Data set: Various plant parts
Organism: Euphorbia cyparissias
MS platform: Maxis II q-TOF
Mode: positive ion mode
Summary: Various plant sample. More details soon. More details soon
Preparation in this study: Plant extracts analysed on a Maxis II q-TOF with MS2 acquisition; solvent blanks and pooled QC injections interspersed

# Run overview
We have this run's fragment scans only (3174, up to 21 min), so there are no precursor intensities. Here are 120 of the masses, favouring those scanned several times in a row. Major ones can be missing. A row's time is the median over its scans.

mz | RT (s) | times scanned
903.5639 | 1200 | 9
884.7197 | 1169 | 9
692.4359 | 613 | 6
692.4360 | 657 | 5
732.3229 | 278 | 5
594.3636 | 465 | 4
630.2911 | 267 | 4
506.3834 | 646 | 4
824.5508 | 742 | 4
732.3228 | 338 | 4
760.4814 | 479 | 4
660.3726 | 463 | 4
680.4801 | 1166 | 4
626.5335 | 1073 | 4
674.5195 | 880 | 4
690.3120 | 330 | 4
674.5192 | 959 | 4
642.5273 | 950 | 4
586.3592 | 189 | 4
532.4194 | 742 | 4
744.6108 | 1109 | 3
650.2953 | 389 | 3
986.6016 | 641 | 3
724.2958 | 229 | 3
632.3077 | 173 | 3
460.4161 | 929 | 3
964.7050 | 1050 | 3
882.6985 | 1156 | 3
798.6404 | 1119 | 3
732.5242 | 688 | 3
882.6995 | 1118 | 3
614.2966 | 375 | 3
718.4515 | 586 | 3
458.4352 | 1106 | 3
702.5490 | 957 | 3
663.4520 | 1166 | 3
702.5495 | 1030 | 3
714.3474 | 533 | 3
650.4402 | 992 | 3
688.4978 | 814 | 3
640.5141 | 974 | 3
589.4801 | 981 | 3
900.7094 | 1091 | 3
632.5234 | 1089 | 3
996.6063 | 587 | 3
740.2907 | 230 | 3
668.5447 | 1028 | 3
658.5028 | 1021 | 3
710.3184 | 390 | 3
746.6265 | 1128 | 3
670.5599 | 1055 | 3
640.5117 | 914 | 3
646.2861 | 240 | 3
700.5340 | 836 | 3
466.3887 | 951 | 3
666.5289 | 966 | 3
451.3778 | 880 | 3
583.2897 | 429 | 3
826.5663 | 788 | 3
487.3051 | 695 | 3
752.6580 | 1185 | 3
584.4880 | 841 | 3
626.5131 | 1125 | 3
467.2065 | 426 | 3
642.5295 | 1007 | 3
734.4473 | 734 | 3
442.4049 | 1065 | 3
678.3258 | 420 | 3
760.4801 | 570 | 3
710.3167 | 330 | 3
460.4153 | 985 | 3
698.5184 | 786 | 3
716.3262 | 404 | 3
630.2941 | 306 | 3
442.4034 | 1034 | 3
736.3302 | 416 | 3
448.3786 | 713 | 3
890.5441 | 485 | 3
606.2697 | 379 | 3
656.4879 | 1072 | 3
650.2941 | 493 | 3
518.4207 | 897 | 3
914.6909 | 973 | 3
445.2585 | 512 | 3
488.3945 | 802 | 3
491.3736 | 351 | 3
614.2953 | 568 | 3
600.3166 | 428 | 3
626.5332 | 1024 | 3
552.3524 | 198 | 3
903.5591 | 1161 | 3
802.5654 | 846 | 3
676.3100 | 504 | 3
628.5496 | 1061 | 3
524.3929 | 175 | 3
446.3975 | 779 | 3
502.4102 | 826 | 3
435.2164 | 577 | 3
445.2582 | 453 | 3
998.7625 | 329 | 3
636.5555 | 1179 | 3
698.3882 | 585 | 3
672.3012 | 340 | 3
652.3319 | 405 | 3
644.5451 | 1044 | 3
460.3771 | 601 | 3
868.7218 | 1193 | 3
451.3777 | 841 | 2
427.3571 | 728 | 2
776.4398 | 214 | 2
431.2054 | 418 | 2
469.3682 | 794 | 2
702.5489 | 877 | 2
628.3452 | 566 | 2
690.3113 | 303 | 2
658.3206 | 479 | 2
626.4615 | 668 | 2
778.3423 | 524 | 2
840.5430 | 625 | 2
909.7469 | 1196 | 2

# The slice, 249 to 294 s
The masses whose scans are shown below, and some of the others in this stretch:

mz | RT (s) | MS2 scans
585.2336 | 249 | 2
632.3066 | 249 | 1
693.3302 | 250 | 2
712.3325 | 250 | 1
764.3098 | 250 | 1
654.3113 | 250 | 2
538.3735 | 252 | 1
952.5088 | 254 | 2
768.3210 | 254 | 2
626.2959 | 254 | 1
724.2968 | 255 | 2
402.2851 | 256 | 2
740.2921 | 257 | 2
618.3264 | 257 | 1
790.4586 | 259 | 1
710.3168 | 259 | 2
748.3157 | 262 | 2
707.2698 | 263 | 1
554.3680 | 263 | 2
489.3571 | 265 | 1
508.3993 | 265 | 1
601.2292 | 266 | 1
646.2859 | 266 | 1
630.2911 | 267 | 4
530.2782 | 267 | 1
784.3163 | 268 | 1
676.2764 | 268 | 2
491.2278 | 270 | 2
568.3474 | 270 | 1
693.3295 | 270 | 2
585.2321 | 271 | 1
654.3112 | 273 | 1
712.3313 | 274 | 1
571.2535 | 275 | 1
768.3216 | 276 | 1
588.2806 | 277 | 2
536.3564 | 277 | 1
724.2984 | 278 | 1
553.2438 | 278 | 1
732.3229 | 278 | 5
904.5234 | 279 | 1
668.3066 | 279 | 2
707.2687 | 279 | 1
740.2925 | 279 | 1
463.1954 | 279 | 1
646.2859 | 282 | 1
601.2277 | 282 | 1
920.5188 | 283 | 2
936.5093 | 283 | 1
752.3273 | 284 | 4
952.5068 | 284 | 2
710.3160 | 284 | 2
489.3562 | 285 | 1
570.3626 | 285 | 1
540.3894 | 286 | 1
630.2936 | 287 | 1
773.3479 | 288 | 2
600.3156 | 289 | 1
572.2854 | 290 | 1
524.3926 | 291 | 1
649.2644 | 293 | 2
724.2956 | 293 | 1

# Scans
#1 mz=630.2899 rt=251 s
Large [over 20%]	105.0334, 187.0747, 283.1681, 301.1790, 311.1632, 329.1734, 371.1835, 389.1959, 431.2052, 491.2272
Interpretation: C33H44NO11+; most likely C33H40O11 as [M+NH4]+. No structure assigned. Confidence 0.97.
Peak formulas, by exact mass: 105.0334: C7H5O+; 187.0747: C12H11O2+; 283.1681: C19H23O2+; 301.1790: C19H25O3+; 311.1632: C20H23O3+; 329.1734: C20H25O4+; 371.1835: C22H27O5+; 389.1959: C22H29O6+; 431.2052: C24H31O7+; 491.2272: C26H35O9+

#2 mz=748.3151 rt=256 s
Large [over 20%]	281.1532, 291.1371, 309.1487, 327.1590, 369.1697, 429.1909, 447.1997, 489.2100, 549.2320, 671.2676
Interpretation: The ion is C37H50NO15+. Confidence 1.00.
Peak formulas, by exact mass: 281.1532: C19H21O2+; 291.1371: C20H19O2+; 309.1487: C20H21O3+; 327.1590: C20H23O4+; 369.1697: C22H25O5+; 447.1997: C24H31O8+; 489.2100: C26H33O9+; 549.2320: C28H37O11+; 671.2676: C35H43O13+ (C2H7NO2 lost)

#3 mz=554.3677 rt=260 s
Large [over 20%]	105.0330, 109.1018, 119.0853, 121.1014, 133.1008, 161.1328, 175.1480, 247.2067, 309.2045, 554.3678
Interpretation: Ion formula probably C30H52NO8+. Confidence 0.84.
Peak formulas, by exact mass: 105.0330: C7H5O+; 109.1018: C8H13+; 119.0853: C9H11+; 161.1328: C12H17+; 175.1480: C13H19+; 247.2067: C17H27O+; 309.2045: C18H29O4+; 554.3678: C30H52NO8+ precursor

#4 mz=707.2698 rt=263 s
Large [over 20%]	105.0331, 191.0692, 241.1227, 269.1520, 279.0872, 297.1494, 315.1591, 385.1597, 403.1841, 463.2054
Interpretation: The ion is C38H43O13+. This ion alone may not settle the call. Confidence 0.91.
Peak formulas, by exact mass: 105.0331: C7H5O+; 191.0692: C11H11O3+; 241.1227: C16H17O2+; 269.1520: C18H21O2+; 279.0872: C14H15O6+; 297.1494: C19H21O3+; 315.1591: C19H23O4+; 403.1841: C15H31O12+

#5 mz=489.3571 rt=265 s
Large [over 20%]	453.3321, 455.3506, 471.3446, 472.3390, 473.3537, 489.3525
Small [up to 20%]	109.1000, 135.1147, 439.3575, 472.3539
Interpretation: Ion formula probably C30H49O5+. Confidence 0.89.
Peak formulas, by exact mass: 109.1000: C8H13+; 135.1147: C10H15+; 453.3321: C30H45O3+ (2 H2O lost); 471.3446: C30H47O4+ (H2O lost); 489.3525: C30H49O5+ precursor

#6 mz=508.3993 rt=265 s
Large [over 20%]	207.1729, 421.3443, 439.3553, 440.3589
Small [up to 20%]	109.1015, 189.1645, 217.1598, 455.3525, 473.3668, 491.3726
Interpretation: Ion formula probably C30H54NO5+.

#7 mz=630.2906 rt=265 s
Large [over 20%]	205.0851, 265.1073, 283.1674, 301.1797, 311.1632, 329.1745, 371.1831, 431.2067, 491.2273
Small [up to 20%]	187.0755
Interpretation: C33H44NO11+; most likely C33H40O11 as [M+NH4]+. No structure assigned. Confidence 0.99. Class: Prenol lipids.
Peak formulas, by exact mass: 187.0755: C12H11O2+; 205.0851: C12H13O3+; 265.1073: C14H17O5+; 283.1674: C19H23O2+; 301.1797: C19H25O3+; 311.1632: C20H23O3+; 329.1745: C20H25O4+; 371.1831: C22H27O5+; 431.2067: C24H31O7+; 491.2273: C26H35O9+

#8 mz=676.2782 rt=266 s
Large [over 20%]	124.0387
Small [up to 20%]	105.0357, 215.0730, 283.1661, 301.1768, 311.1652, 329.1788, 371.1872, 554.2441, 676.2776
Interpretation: C37H42NO11+; most likely C37H41NO11 as [M+H]+. No structure assigned. Confidence 0.92. Class: Prenol lipids.
Peak formulas, by exact mass: 124.0387: C6H6NO2+; 283.1661: C19H23O2+; 301.1768: C19H25O3+; 311.1652: C20H23O3+; 329.1788: C13H29O9+; 676.2776: C37H42NO11+ precursor

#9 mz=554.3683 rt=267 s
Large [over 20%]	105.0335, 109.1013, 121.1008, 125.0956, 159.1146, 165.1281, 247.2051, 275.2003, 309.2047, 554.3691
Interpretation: Ion formula probably C30H52NO8+. Confidence 0.84.
Peak formulas, by exact mass: 105.0335: C7H5O+; 109.1013: C8H13+; 125.0956: C8H13O+; 159.1146: C12H15+; 165.1281: C11H17O+; 247.2051: C17H27O+; 275.2003: C18H27O2+; 309.2047: C18H29O4+; 554.3691: C30H52NO8+ precursor

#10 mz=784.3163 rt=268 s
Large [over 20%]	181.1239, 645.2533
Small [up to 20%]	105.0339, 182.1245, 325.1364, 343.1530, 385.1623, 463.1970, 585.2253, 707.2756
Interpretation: Unassigned.

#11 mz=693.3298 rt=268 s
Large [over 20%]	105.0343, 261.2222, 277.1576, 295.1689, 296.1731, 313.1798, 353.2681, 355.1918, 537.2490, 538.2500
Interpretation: Ranked ion formulas (unconfirmed): C39H49O11+, score 0.08.

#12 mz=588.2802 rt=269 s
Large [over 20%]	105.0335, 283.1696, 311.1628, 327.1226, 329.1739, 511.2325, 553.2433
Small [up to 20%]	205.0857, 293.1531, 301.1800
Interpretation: C31H42NO10+; most likely C31H38O10 as [M+NH4]+. No structure assigned. Confidence 0.99.
Peak formulas, by exact mass: 105.0335: C7H5O+; 205.0857: C12H13O3+; 283.1696: C19H23O2+; 293.1531: C20H21O2+; 301.1800: C19H25O3+; 311.1628: C20H23O3+; 327.1226: C19H19O5+; 329.1739: C20H25O4+; 511.2325: C29H35O8+ (C2H7NO2 lost); 553.2433: C31H37O9+ (H2O + NH3 lost)

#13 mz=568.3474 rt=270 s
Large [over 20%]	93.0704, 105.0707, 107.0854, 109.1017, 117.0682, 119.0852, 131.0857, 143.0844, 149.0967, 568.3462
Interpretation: Small ions: 109.1017 C8H13+, 93.0704 C7H9+. Ranked ion formulas (unconfirmed): C30H50NO9+, score 0.39.

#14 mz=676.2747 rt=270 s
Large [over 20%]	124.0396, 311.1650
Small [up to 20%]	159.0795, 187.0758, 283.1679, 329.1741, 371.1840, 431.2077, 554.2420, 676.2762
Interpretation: C37H42NO11+; most likely C37H41NO11 as [M+H]+. No structure assigned. Confidence 0.93.
Peak formulas, by exact mass: 124.0396: C6H6NO2+; 159.0795: C11H11O+; 187.0758: C12H11O2+; 283.1679: C19H23O2+; 311.1650: C20H23O3+; 329.1741: C20H25O4+; 371.1840: C22H27O5+; 431.2077: C24H31O7+; 554.2420: C30H36NO9+; 676.2762: C37H42NO11+ precursor

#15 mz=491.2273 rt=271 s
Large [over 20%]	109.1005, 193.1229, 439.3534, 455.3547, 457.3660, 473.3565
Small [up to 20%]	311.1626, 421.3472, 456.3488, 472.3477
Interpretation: Losses from the precursor: C6H12O6 to 311.1626.

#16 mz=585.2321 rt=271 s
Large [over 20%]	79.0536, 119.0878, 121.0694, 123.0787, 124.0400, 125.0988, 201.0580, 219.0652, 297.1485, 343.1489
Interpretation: Unknown.

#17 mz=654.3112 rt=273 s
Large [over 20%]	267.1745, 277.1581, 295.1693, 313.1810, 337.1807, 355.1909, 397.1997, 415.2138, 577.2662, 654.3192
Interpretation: C32H48NO13+; most likely C32H44O13 as [M+NH4]+. No structure assigned. Confidence 0.99.
Peak formulas, by exact mass: 267.1745: C19H23O+; 277.1581: C20H21O+; 295.1693: C20H23O2+; 313.1810: C20H25O3+; 337.1807: C22H25O3+; 355.1909: C22H27O4+; 397.1997: C24H29O5+; 577.2662: C30H41O11+ (C2H7NO2 lost)

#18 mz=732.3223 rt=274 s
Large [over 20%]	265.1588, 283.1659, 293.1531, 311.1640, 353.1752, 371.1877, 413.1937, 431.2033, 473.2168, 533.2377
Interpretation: The ion is C37H50NO14+. Confidence 1.00.
Peak formulas, by exact mass: 265.1588: C19H21O+; 283.1659: C19H23O2+; 293.1531: C20H21O2+; 311.1640: C20H23O3+; 353.1752: C22H25O4+; 413.1937: C24H29O6+; 431.2033: C24H31O7+; 533.2377: C28H37O10+

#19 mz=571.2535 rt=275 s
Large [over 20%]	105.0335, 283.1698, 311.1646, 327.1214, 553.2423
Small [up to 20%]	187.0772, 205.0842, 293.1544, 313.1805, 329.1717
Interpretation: Elutes with scan 12, and together they fit one molecule, C31H38O10, as [M+NH4]+ there and [M+H]+ here. That would make the ion C31H39O10+.
Peak formulas, by exact mass: 105.0335: C7H5O+; 205.0842: C12H13O3+; 283.1698: C19H23O2+; 293.1544: C20H21O2+; 311.1646: C20H23O3+; 313.1805: C20H25O3+; 327.1214: C19H19O5+; 329.1717: C20H25O4+; 553.2423: C31H37O9+ (H2O lost)
Possible structures for C31H38O10 [M+H]+ (probability): 0.07 orthosiphol I, C=CC1(C)CC(=O)C2C(O)(C1=O)C(O)CC1C(C)(C)C(OC(C)=O)C(OC(C)=O)C(OC(=O)c3ccccc3)C12C; 0.04 Orthosiphol M, C=CC1(C)CC(=O)C2C(O)(C1=O)C(OC(C)=O)CC1C(C)(C)C(O)C(OC(C)=O)C(OC(=O)c3ccccc3)C12C; 0.89 not listed

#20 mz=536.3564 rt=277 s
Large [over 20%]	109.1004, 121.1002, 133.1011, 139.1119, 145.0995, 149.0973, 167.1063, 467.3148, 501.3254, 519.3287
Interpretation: The ion is C30H50NO7+. Confidence 1.00.
Peak formulas, by exact mass: 109.1004: C8H13+; 139.1119: C9H15O+; 145.0995: C11H13+; 149.0973: C10H13O+; 167.1063: C10H15O2+; 501.3254: C30H45O6+ (H2O + NH3 lost); 519.3287: C30H47O7+ (NH3 lost)

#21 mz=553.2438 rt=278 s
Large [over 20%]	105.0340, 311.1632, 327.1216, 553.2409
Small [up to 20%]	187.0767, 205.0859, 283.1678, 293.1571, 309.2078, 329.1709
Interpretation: Ion formula probably C31H37O9+. Confidence 0.57.
Peak formulas, by exact mass: 105.0340: C7H5O+; 187.0767: C12H11O2+; 205.0859: C12H13O3+; 283.1678: C19H23O2+; 293.1571: C13H25O7+; 309.2078: C18H29O4+; 311.1632: C20H23O3+; 327.1216: C19H19O5+; 329.1709: C20H25O4+; 553.2409: C31H37O9+ precursor

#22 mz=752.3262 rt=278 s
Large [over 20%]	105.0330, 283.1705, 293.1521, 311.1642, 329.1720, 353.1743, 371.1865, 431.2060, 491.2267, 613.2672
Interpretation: C40H50NO13+; most likely C40H46O13 as [M+NH4]+. No structure assigned. Confidence 0.96.
Peak formulas, by exact mass: 105.0330: C7H5O+; 283.1705: C19H23O2+; 293.1521: C20H21O2+; 311.1642: C20H23O3+; 329.1720: C20H25O4+; 353.1743: C22H25O4+; 431.2060: C24H31O7+; 491.2267: C26H35O9+; 613.2672: C33H41O11+

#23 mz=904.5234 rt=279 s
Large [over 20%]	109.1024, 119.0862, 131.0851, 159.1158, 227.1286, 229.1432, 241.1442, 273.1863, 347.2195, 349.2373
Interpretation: Small ions: 109.1024 C8H13+.

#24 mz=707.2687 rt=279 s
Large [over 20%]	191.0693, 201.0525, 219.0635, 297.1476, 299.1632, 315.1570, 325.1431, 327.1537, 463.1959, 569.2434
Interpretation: Ion formula probably C38H43O13+. This ion alone may not settle the call. Confidence 0.85.
Peak formulas, by exact mass: 191.0693: C11H11O3+; 201.0525: C12H9O3+; 219.0635: C12H11O4+; 297.1476: C19H21O3+; 299.1632: C19H23O3+; 315.1570: C19H23O4+; 325.1431: C20H21O4+; 463.1959: C24H31O9+; 569.2434: C31H37O10+

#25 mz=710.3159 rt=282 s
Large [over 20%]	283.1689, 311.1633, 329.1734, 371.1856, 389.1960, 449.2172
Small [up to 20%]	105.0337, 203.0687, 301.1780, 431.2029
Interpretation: C38H48NO12+; most likely C38H44O12 as [M+NH4]+. No structure assigned. Confidence 0.99.
Peak formulas, by exact mass: 105.0337: C7H5O+; 203.0687: C12H11O3+; 283.1689: C19H23O2+; 301.1780: C19H25O3+; 311.1633: C20H23O3+; 329.1734: C20H25O4+; 371.1856: C22H27O5+; 389.1960: C22H29O6+; 431.2029: C24H31O7+; 449.2172: C24H33O8+

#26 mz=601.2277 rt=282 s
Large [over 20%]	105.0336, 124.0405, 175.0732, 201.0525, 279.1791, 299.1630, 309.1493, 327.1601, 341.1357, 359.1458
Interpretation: Ion formula probably C31H37O12+. Confidence 0.68.
Peak formulas, by exact mass: 105.0336: C7H5O+; 175.0732: C11H11O2+; 201.0525: C12H9O3+; 279.1791: C13H27O6+; 299.1630: C19H23O3+; 309.1493: C20H21O3+; 327.1601: C20H23O4+; 341.1357: C20H21O5+; 359.1458: C20H23O6+

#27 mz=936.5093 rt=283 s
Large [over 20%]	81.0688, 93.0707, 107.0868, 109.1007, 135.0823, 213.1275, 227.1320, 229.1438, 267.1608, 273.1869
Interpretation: Small ions: 107.0868 C8H11+, 93.0707 C7H9+.

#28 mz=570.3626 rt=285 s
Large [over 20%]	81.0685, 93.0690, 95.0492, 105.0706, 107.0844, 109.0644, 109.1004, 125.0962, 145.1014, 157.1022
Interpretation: The ion is C30H52NO9+. Confidence 0.95.
Peak formulas, by exact mass: 81.0685: C6H9+; 93.0690: C7H9+; 95.0492: C6H7O+; 105.0706: C8H9+; 107.0844: C8H11+; 109.0644: C7H9O+; 109.1004: C8H13+; 125.0962: C8H13O+; 145.1014: C11H13+; 157.1022: C12H13+

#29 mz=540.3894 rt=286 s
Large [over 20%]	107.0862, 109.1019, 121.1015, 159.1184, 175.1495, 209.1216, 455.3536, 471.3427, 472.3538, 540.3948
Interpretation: Ion formula probably C30H54NO7+. Confidence 0.82.
Peak formulas, by exact mass: 107.0862: C8H11+; 109.1019: C8H13+; 159.1184: C12H15+; 175.1495: C13H19+; 540.3948: C30H54NO7+ precursor

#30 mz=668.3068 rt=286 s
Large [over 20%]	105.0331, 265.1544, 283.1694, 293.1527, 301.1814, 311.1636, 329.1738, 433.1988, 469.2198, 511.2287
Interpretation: Ion formula probably C34H47NNaO11+. This ion alone may not settle the call. Confidence 0.77.
Peak formulas, by exact mass: 105.0331: C7H5O+; 265.1544: C17H22NaO+; 301.1814: C19H25O3+

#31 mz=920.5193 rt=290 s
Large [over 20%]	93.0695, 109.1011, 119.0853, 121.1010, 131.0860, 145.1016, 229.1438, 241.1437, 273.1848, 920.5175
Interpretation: Not annotated.

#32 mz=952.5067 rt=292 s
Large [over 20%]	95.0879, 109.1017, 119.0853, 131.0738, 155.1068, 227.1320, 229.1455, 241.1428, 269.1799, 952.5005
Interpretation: Small ions: 109.1017 C8H13+.

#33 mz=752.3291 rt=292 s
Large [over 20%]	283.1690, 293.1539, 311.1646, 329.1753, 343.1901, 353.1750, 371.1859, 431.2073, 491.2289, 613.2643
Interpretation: C40H50NO13+; most likely C40H46O13 as [M+NH4]+. No structure assigned. Confidence 0.97.
Peak formulas, by exact mass: 283.1690: C19H23O2+; 293.1539: C20H21O2+; 311.1646: C20H23O3+; 329.1753: C20H25O4+; 343.1901: C21H27O4+; 353.1750: C22H25O4+; 371.1859: C22H27O5+; 491.2289: C26H35O9+; 613.2643: C33H41O11+

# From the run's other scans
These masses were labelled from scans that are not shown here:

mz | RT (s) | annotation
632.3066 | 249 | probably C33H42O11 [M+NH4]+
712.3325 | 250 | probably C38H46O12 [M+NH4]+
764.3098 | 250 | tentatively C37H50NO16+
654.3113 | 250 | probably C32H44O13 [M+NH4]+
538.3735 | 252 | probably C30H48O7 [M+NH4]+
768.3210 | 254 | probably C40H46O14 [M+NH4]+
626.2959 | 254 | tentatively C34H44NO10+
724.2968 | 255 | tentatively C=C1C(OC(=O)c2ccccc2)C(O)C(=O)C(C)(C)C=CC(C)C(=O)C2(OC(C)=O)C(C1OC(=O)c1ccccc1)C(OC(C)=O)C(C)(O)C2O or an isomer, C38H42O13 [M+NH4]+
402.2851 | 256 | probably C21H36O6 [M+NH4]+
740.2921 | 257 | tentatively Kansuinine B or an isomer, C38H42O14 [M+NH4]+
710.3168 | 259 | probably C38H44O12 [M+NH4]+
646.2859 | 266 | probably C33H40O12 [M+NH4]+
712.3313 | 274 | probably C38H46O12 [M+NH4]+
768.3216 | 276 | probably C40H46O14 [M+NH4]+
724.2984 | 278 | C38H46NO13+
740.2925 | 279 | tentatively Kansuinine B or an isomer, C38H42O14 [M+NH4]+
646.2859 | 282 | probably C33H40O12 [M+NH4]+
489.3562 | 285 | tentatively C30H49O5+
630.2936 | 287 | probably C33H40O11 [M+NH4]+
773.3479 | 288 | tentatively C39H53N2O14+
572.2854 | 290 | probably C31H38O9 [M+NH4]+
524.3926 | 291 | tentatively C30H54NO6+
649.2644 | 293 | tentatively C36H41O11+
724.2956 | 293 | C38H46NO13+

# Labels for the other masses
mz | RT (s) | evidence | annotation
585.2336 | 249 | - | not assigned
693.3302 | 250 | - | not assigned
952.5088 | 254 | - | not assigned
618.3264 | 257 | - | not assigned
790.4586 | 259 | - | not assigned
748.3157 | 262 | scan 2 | C37H50NO15+
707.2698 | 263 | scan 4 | probably C38H43O13+
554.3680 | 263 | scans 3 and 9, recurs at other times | tentatively C30H52NO8+ (perhaps background, or a peak's tail)
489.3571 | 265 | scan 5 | tentatively C30H49O5+
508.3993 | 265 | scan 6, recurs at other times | tentatively C30H54NO5+ (perhaps background, or a peak's tail)
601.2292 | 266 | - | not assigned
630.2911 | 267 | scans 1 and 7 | probably C33H40O11 [M+NH4]+
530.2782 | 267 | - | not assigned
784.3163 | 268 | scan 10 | not assigned
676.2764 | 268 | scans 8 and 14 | probably C37H41NO11 [M+H]+
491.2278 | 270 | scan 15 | not assigned
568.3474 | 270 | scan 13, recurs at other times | not assigned (perhaps background, or a peak's tail)
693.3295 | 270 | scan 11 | not assigned
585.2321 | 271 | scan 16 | not assigned
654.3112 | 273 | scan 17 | probably C32H44O13 [M+NH4]+
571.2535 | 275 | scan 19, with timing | probably [M+H]+ of the molecule that gives 588.2806 (C31H38O10)
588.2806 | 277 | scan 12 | probably C31H38O10 [M+NH4]+
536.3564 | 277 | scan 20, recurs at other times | C30H50NO7+ (perhaps background, or a peak's tail)
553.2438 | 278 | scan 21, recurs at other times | tentatively C31H37O9+ (perhaps background, or a peak's tail)
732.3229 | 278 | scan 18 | C37H50NO14+
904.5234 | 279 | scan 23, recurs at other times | not assigned (perhaps background, or a peak's tail)
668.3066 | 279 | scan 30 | tentatively C34H47NNaO11+
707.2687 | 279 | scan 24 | tentatively C38H43O13+
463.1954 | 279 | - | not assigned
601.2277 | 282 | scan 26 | tentatively C31H37O12+
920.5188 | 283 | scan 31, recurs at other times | not assigned (perhaps background, or a peak's tail)
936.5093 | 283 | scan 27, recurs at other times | not assigned (perhaps background, or a peak's tail)
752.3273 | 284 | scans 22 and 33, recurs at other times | probably C40H46O13 [M+NH4]+ (perhaps background, or a peak's tail)
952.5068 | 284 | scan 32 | not assigned
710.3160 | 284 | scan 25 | probably C38H44O12 [M+NH4]+
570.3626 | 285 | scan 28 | C30H52NO9+
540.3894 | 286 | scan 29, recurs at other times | tentatively C30H54NO7+ (perhaps background, or a peak's tail)
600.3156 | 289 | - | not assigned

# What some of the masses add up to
- At 277 s, 2 masses probably come from one molecule, C31H38O10: 588.2806 [M+NH4]+ and 571.2535 [M+H]+.